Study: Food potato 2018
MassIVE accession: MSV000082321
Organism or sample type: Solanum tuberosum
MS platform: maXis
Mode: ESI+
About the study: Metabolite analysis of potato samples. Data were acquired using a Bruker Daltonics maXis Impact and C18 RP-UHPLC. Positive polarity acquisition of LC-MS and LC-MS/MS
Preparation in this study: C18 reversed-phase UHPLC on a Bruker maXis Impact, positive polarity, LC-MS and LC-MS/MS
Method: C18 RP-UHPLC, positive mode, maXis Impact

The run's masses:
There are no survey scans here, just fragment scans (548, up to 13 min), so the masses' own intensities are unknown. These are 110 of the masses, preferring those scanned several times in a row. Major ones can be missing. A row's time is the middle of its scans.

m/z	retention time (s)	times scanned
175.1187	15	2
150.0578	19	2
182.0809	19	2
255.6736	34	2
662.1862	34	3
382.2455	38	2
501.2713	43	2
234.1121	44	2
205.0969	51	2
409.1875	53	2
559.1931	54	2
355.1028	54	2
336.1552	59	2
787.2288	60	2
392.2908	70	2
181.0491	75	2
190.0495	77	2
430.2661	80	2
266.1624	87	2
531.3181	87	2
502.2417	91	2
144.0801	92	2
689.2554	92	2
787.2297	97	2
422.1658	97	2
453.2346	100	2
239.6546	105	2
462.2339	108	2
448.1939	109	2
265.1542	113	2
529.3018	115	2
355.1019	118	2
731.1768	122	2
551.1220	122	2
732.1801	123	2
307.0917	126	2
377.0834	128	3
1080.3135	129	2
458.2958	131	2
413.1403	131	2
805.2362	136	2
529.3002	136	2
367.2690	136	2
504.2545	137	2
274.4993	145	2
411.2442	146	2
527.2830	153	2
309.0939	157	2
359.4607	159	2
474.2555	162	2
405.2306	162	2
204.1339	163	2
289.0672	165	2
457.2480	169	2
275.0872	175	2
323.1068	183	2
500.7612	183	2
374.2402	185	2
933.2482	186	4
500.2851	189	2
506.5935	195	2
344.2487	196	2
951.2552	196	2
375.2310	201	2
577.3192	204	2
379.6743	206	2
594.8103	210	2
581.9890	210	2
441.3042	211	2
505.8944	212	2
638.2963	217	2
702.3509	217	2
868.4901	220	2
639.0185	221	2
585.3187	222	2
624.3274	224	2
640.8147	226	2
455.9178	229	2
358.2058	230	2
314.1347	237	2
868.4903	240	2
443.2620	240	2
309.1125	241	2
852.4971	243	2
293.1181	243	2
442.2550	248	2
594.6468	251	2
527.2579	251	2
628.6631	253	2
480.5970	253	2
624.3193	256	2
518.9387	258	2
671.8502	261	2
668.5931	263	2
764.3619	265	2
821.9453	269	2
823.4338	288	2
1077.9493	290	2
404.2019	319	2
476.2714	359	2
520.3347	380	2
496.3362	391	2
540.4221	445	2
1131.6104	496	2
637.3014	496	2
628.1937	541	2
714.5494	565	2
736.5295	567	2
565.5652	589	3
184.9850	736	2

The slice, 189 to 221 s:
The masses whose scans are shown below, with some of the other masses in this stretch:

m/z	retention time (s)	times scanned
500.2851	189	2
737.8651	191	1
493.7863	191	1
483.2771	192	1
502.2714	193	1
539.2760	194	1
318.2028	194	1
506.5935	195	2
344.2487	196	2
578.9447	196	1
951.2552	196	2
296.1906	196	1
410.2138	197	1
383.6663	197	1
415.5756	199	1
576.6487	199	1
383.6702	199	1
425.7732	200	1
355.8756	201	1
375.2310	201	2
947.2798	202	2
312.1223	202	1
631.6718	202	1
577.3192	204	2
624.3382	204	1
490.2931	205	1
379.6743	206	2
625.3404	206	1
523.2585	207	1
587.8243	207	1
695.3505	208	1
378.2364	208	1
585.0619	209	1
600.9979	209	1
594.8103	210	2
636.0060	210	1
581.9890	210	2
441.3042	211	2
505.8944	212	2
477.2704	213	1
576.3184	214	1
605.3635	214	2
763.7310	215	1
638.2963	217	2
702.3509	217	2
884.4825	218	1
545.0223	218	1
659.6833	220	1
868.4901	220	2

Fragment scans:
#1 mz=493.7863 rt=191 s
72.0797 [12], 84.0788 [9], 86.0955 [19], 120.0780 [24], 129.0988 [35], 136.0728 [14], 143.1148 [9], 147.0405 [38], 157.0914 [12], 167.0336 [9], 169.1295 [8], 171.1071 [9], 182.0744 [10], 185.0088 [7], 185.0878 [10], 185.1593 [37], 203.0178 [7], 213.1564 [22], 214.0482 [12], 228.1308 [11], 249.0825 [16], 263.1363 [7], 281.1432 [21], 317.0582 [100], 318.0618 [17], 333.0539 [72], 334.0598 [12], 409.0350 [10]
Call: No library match. No confident formula. Fragments with one fitting formula: 86.0955 C5H12N+, 84.0788 C5H10N+, 72.0797 C4H10N+. Possible markers: 86.0955 (leucine or isoleucine immonium).

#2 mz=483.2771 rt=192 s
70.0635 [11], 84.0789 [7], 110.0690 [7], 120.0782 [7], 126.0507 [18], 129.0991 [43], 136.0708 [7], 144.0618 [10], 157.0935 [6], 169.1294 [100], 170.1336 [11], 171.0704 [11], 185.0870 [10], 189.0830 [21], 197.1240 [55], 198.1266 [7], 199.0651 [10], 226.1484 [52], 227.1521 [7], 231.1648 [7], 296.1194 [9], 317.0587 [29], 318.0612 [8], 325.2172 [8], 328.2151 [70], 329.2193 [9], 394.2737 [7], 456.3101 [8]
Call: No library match. No confident formula. Fragments with one fitting formula: 84.0789 C5H10N+, 70.0635 C4H8N+.

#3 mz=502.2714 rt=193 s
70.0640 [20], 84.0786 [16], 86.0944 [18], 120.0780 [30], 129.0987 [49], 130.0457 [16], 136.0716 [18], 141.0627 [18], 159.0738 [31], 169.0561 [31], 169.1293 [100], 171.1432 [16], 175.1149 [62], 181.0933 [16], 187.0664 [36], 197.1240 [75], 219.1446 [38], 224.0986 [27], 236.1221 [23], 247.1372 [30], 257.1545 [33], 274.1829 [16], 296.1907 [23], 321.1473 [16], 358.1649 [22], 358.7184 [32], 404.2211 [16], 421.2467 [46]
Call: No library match. No confident formula. Fragments with one fitting formula: 70.0640 C4H8N+. Possible markers: 70.0640 (proline immonium).

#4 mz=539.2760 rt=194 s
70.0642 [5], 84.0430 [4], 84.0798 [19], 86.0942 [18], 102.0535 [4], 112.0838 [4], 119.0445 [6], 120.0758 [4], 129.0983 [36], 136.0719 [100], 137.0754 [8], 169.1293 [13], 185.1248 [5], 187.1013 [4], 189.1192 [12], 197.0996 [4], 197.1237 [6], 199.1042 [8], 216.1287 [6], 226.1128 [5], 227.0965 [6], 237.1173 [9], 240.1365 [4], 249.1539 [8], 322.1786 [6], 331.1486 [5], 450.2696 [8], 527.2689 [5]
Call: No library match. No confident formula. Fragments with one fitting formula: 84.0798 C5H10N+, 70.0642 C4H8N+. Possible markers: 84.0798 (lysine or pipecolate immonium).

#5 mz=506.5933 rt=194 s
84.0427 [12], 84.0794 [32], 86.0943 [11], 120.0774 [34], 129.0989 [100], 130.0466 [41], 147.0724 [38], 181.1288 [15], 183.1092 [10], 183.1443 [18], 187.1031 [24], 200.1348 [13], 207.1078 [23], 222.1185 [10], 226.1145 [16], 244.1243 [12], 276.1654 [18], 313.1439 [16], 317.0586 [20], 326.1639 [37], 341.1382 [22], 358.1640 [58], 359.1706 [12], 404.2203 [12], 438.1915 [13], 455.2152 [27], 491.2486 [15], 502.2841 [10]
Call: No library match. No confident formula. Fragments with one fitting formula: 84.0794 C5H10N+. Possible markers: 84.0794 (lysine or pipecolate immonium).

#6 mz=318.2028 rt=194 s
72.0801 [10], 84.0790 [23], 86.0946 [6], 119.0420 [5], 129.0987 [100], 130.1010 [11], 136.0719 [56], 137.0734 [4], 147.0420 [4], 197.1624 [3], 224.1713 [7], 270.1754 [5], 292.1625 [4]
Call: Best ion formula, uncertain: C19H28NO3+. The call may need more than this one scan. Some main peaks are unassigned, so the spectrum may be mixed.

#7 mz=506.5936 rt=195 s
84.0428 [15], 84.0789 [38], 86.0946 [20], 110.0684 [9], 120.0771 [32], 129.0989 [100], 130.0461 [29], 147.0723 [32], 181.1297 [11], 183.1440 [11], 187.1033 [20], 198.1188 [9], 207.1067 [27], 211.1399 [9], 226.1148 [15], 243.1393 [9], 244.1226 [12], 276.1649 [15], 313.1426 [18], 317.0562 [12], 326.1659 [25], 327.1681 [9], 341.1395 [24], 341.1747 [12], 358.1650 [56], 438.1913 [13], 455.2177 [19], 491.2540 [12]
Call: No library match. No confident formula. Fragments with one fitting formula: 86.0946 C5H12N+, 84.0789 C5H10N+. Possible markers: 86.0946 (leucine or isoleucine immonium), 84.0789 (lysine or pipecolate immonium).

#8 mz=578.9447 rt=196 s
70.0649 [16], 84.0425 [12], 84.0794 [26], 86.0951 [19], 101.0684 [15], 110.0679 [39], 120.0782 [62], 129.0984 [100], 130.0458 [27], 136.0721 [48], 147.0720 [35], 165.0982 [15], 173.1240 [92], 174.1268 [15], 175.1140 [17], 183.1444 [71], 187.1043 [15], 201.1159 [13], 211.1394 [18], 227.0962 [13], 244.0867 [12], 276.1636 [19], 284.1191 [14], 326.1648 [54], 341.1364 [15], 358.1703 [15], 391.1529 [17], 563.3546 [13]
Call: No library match. No confident formula. Fragments with one fitting formula: 86.0951 C5H12N+, 84.0794 C5H10N+, 70.0649 C4H8N+. Possible markers: 86.0951 (leucine or isoleucine immonium), 84.0794 (lysine or pipecolate immonium), 70.0649 (proline immonium).

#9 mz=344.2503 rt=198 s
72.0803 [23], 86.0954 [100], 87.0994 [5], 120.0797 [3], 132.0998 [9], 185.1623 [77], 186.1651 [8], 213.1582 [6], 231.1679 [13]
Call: C17H34N3O4+; most likely C17H33N3O4 as [M+H]+. No structure assigned. (p = 0.98). Likely class: Polypeptides.
Candidates for C17H33N3O4 [M+H]+, with the chance of each: Val-Ile-Ile, CCC(C)C(NC(=O)C(NC(=O)C(N)C(C)C)C(C)CC)C(=O)O (0.06) | Val-Ile-Leu, CCC(C)C(NC(=O)C(N)C(C)C)C(=O)NC(CC(C)C)C(=O)O (0.04) | Val-Leu-Ile, CCC(C)C(NC(=O)C(CC(C)C)NC(=O)C(N)C(C)C)C(=O)O (0.03) | other (0.87)
Peak formulas, by exact mass: 72.0803 C4H10N+ | 86.0954 C5H12N+ | 132.0998 C6H14NO2+ | 185.1623 C10H21N2O+ | 213.1582 C11H21N2O2+ | 231.1679 C11H23N2O3+

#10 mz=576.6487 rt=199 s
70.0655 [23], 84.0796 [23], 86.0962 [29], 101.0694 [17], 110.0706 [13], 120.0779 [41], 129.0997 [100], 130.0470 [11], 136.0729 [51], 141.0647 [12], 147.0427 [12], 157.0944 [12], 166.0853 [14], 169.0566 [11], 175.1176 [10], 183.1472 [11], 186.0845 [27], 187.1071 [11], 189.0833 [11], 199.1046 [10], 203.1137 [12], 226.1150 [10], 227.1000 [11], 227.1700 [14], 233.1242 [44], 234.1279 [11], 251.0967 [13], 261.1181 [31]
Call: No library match. No confident formula. Fragments with one fitting formula: 101.0694 C4H9N2O+, 86.0962 C5H12N+, 84.0796 C5H10N+, 70.0655 C4H8N+. Possible markers: 86.0962 (leucine or isoleucine immonium), 84.0796 (lysine or pipecolate immonium), 70.0655 (proline immonium).

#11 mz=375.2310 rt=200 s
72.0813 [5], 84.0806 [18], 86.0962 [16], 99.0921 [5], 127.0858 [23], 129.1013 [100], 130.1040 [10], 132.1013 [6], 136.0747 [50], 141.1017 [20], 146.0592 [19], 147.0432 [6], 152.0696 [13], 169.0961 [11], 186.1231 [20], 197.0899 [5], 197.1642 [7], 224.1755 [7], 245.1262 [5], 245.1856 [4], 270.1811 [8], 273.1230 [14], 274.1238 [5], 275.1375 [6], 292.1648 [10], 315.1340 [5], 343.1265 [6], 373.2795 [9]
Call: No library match. Candidate ion formulas, none certain: C18H35N2O4S+, score 0.44. Fragments with one fitting formula: 99.0921 C5H11N2+, 86.0962 C5H12N+, 84.0806 C5H10N+. Possible markers: 86.0962 (leucine or isoleucine immonium), 84.0806 (lysine or pipecolate immonium).

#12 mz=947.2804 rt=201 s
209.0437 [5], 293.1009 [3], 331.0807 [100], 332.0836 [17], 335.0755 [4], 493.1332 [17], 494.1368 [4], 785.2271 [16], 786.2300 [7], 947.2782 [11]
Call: Tentatively Malvidin-3-(p-coumaroyl)-rutinoside-5-glucoside, COc1cc(-c2[o+]c3cc(O)cc(OC4OC(CO)C(O)C(O)C4O)c3cc2OC2OC(COC3OC(C)C(OC(=O)C=Cc4ccc(O)cc4)C(O)C3O)C(O)C(O)C2O)cc(OC)c1O or a related isomer (C44H51O23, [M]+). (p = 0.52). Likely class: Flavonoids.
Peak formulas, by exact mass: 209.0437 C10H9O5+ | 331.0807 C17H15O7+ | 785.2271 C38H41O18+ | 947.2782 C44H51O23+ precursor

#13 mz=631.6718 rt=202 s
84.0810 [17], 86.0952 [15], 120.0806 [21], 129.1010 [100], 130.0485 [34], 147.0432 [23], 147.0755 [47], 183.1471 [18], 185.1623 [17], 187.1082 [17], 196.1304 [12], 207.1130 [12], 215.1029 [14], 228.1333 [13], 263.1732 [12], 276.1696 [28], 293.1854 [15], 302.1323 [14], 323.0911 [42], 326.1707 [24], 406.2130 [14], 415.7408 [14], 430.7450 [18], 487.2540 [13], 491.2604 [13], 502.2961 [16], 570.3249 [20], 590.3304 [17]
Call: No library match. No confident formula. Fragments with one fitting formula: 86.0952 C5H12N+, 84.0810 C5H10N+. Possible markers: 84.0810 (lysine or pipecolate immonium).

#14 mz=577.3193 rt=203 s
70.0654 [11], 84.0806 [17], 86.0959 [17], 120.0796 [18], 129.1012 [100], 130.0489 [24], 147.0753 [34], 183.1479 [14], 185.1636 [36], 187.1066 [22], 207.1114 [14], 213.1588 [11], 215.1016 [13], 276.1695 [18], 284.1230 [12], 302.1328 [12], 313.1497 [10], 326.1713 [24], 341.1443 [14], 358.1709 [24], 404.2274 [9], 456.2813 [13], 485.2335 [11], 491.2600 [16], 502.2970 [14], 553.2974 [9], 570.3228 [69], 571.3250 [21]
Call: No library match. No confident formula. Fragments with one fitting formula: 86.0959 C5H12N+, 84.0806 C5H10N+, 70.0654 C4H8N+. Possible markers: 86.0959 (leucine or isoleucine immonium), 84.0806 (lysine or pipecolate immonium).

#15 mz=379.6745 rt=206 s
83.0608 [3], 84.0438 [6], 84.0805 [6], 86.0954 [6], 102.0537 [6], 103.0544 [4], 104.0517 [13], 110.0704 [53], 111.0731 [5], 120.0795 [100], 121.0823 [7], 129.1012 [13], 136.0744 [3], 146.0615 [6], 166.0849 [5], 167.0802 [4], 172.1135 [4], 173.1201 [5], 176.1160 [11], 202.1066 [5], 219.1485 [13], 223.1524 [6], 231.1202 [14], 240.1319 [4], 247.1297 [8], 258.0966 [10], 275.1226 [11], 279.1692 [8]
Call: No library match. No confident formula. Fragments with one fitting formula: 102.0537 C4H8NO2+, 86.0954 C5H12N+, 84.0805 C5H10N+.

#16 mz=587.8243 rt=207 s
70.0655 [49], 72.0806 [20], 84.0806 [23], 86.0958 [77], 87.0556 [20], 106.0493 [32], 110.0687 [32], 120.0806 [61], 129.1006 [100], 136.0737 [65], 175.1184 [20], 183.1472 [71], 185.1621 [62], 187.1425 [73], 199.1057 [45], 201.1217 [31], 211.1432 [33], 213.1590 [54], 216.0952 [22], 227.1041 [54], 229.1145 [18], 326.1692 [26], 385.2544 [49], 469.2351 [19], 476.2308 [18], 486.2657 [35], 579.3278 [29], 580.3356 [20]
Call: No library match. No confident formula. Fragments with one fitting formula: 106.0493 C3H8NO3+, 87.0556 C3H7N2O+, 86.0958 C5H12N+, 84.0806 C5H10N+, 72.0806 C4H10N+, 70.0655 C4H8N+. Possible markers: 86.0958 (leucine or isoleucine immonium), 84.0806 (lysine or pipecolate immonium), 70.0655 (proline immonium).

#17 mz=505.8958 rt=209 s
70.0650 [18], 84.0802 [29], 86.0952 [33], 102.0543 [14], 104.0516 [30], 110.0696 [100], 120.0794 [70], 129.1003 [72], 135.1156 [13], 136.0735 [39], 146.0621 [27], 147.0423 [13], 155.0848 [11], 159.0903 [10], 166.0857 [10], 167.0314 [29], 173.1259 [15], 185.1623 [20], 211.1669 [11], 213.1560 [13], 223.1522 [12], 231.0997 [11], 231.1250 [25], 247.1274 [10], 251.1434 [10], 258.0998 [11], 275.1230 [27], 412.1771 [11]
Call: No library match. No confident formula. Fragments with one fitting formula: 102.0543 C4H8NO2+, 86.0952 C5H12N+, 84.0802 C5H10N+, 70.0650 C4H8N+. Possible markers: 86.0952 (leucine or isoleucine immonium), 84.0802 (lysine or pipecolate immonium), 70.0650 (proline immonium).

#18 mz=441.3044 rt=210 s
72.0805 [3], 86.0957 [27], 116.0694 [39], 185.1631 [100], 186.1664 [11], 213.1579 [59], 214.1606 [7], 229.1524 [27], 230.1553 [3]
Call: C22H41N4O5+; most likely C22H40N4O5 as [M+H]+. No structure assigned. A better scan would help confirm this. (p = 0.92).
Peak formulas, by exact mass: 86.0957 C5H12N+ | 116.0694 C5H10NO2+ | 185.1631 C10H21N2O+ | 213.1579 C11H21N2O2+ | 229.1524 C11H21N2O3+

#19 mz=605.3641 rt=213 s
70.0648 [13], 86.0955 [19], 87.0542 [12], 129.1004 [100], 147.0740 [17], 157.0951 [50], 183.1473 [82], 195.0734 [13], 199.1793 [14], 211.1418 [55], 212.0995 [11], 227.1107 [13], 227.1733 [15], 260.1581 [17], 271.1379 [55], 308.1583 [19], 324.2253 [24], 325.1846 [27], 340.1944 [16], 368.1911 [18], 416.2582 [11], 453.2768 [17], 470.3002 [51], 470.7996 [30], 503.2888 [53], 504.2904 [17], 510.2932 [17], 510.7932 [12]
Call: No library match. No confident formula. Fragments with one fitting formula: 87.0542 C3H7N2O+, 86.0955 C5H12N+, 70.0648 C4H8N+. Possible markers: 86.0955 (leucine or isoleucine immonium).

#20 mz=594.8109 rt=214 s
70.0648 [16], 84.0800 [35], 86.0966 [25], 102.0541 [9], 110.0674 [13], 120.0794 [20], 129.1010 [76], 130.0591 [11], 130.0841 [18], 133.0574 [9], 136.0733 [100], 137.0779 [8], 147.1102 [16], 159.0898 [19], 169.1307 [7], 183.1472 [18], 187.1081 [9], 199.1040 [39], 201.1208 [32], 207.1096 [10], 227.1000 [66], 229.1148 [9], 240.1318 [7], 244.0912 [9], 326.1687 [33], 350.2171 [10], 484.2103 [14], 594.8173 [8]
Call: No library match. No confident formula. Fragments with one fitting formula: 102.0541 C4H8NO2+, 86.0966 C5H12N+, 84.0800 C5H10N+, 70.0648 C4H8N+. Possible markers: 86.0966 (leucine or isoleucine immonium), 84.0800 (lysine or pipecolate immonium), 70.0648 (proline immonium).

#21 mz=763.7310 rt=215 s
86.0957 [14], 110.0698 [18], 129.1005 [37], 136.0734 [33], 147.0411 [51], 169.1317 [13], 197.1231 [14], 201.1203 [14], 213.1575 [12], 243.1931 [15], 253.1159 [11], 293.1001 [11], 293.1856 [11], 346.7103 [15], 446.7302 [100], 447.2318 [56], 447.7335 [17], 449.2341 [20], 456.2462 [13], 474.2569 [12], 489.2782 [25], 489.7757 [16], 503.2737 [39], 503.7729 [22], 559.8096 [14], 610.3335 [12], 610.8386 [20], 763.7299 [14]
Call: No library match. No confident formula. Fragments with one fitting formula: 86.0957 C5H12N+.

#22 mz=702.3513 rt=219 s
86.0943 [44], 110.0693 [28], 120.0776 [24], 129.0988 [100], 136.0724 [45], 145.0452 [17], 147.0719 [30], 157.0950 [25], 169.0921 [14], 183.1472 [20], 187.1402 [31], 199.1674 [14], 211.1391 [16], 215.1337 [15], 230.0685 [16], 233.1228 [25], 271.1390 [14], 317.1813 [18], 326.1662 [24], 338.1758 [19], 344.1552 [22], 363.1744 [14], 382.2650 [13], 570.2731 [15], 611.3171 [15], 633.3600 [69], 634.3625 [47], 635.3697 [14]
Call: Best ion formula, uncertain: C30H56NO17+. Another ion of the same compound would help confirm this. (p = 0.52).
Peak formulas, by exact mass: 199.1674 C12H23O2+ | 271.1390 C10H23O8+ | 338.1758 C21H24NO3+ | 344.1552 C12H26NO10+ | 363.1744 C27H23O+ | 570.2731 C24H44NO14+

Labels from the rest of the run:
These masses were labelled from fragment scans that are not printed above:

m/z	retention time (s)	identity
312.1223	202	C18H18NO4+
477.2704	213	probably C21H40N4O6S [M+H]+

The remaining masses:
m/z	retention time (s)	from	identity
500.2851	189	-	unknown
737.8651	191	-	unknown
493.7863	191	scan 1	unknown
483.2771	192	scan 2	unknown
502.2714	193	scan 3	unknown
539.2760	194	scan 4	unknown
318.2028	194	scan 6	tentatively C19H28NO3+ (the spectrum may be mixed)
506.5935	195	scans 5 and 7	unknown
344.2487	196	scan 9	probably C17H33N3O4 [M+H]+
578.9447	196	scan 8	unknown
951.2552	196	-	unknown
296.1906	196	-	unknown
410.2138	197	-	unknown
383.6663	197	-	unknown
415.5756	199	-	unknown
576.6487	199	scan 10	unknown
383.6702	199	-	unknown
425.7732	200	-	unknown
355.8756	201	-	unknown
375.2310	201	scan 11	unknown
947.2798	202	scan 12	tentatively Malvidin-3-(p-coumaroyl)-rutinoside-5-glucoside or an isomer, C44H51O23 [M]+
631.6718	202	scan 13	unknown
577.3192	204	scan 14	unknown
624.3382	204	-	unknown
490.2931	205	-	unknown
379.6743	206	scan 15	unknown
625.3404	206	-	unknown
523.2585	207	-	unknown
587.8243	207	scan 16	unknown
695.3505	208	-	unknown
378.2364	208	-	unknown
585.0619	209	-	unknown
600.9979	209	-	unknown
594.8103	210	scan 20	unknown
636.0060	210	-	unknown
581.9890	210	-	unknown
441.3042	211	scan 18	probably C22H40N4O5 [M+H]+
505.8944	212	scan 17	unknown
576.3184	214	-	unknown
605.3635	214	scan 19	unknown
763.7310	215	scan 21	unknown
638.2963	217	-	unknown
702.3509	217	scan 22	tentatively C30H56NO17+
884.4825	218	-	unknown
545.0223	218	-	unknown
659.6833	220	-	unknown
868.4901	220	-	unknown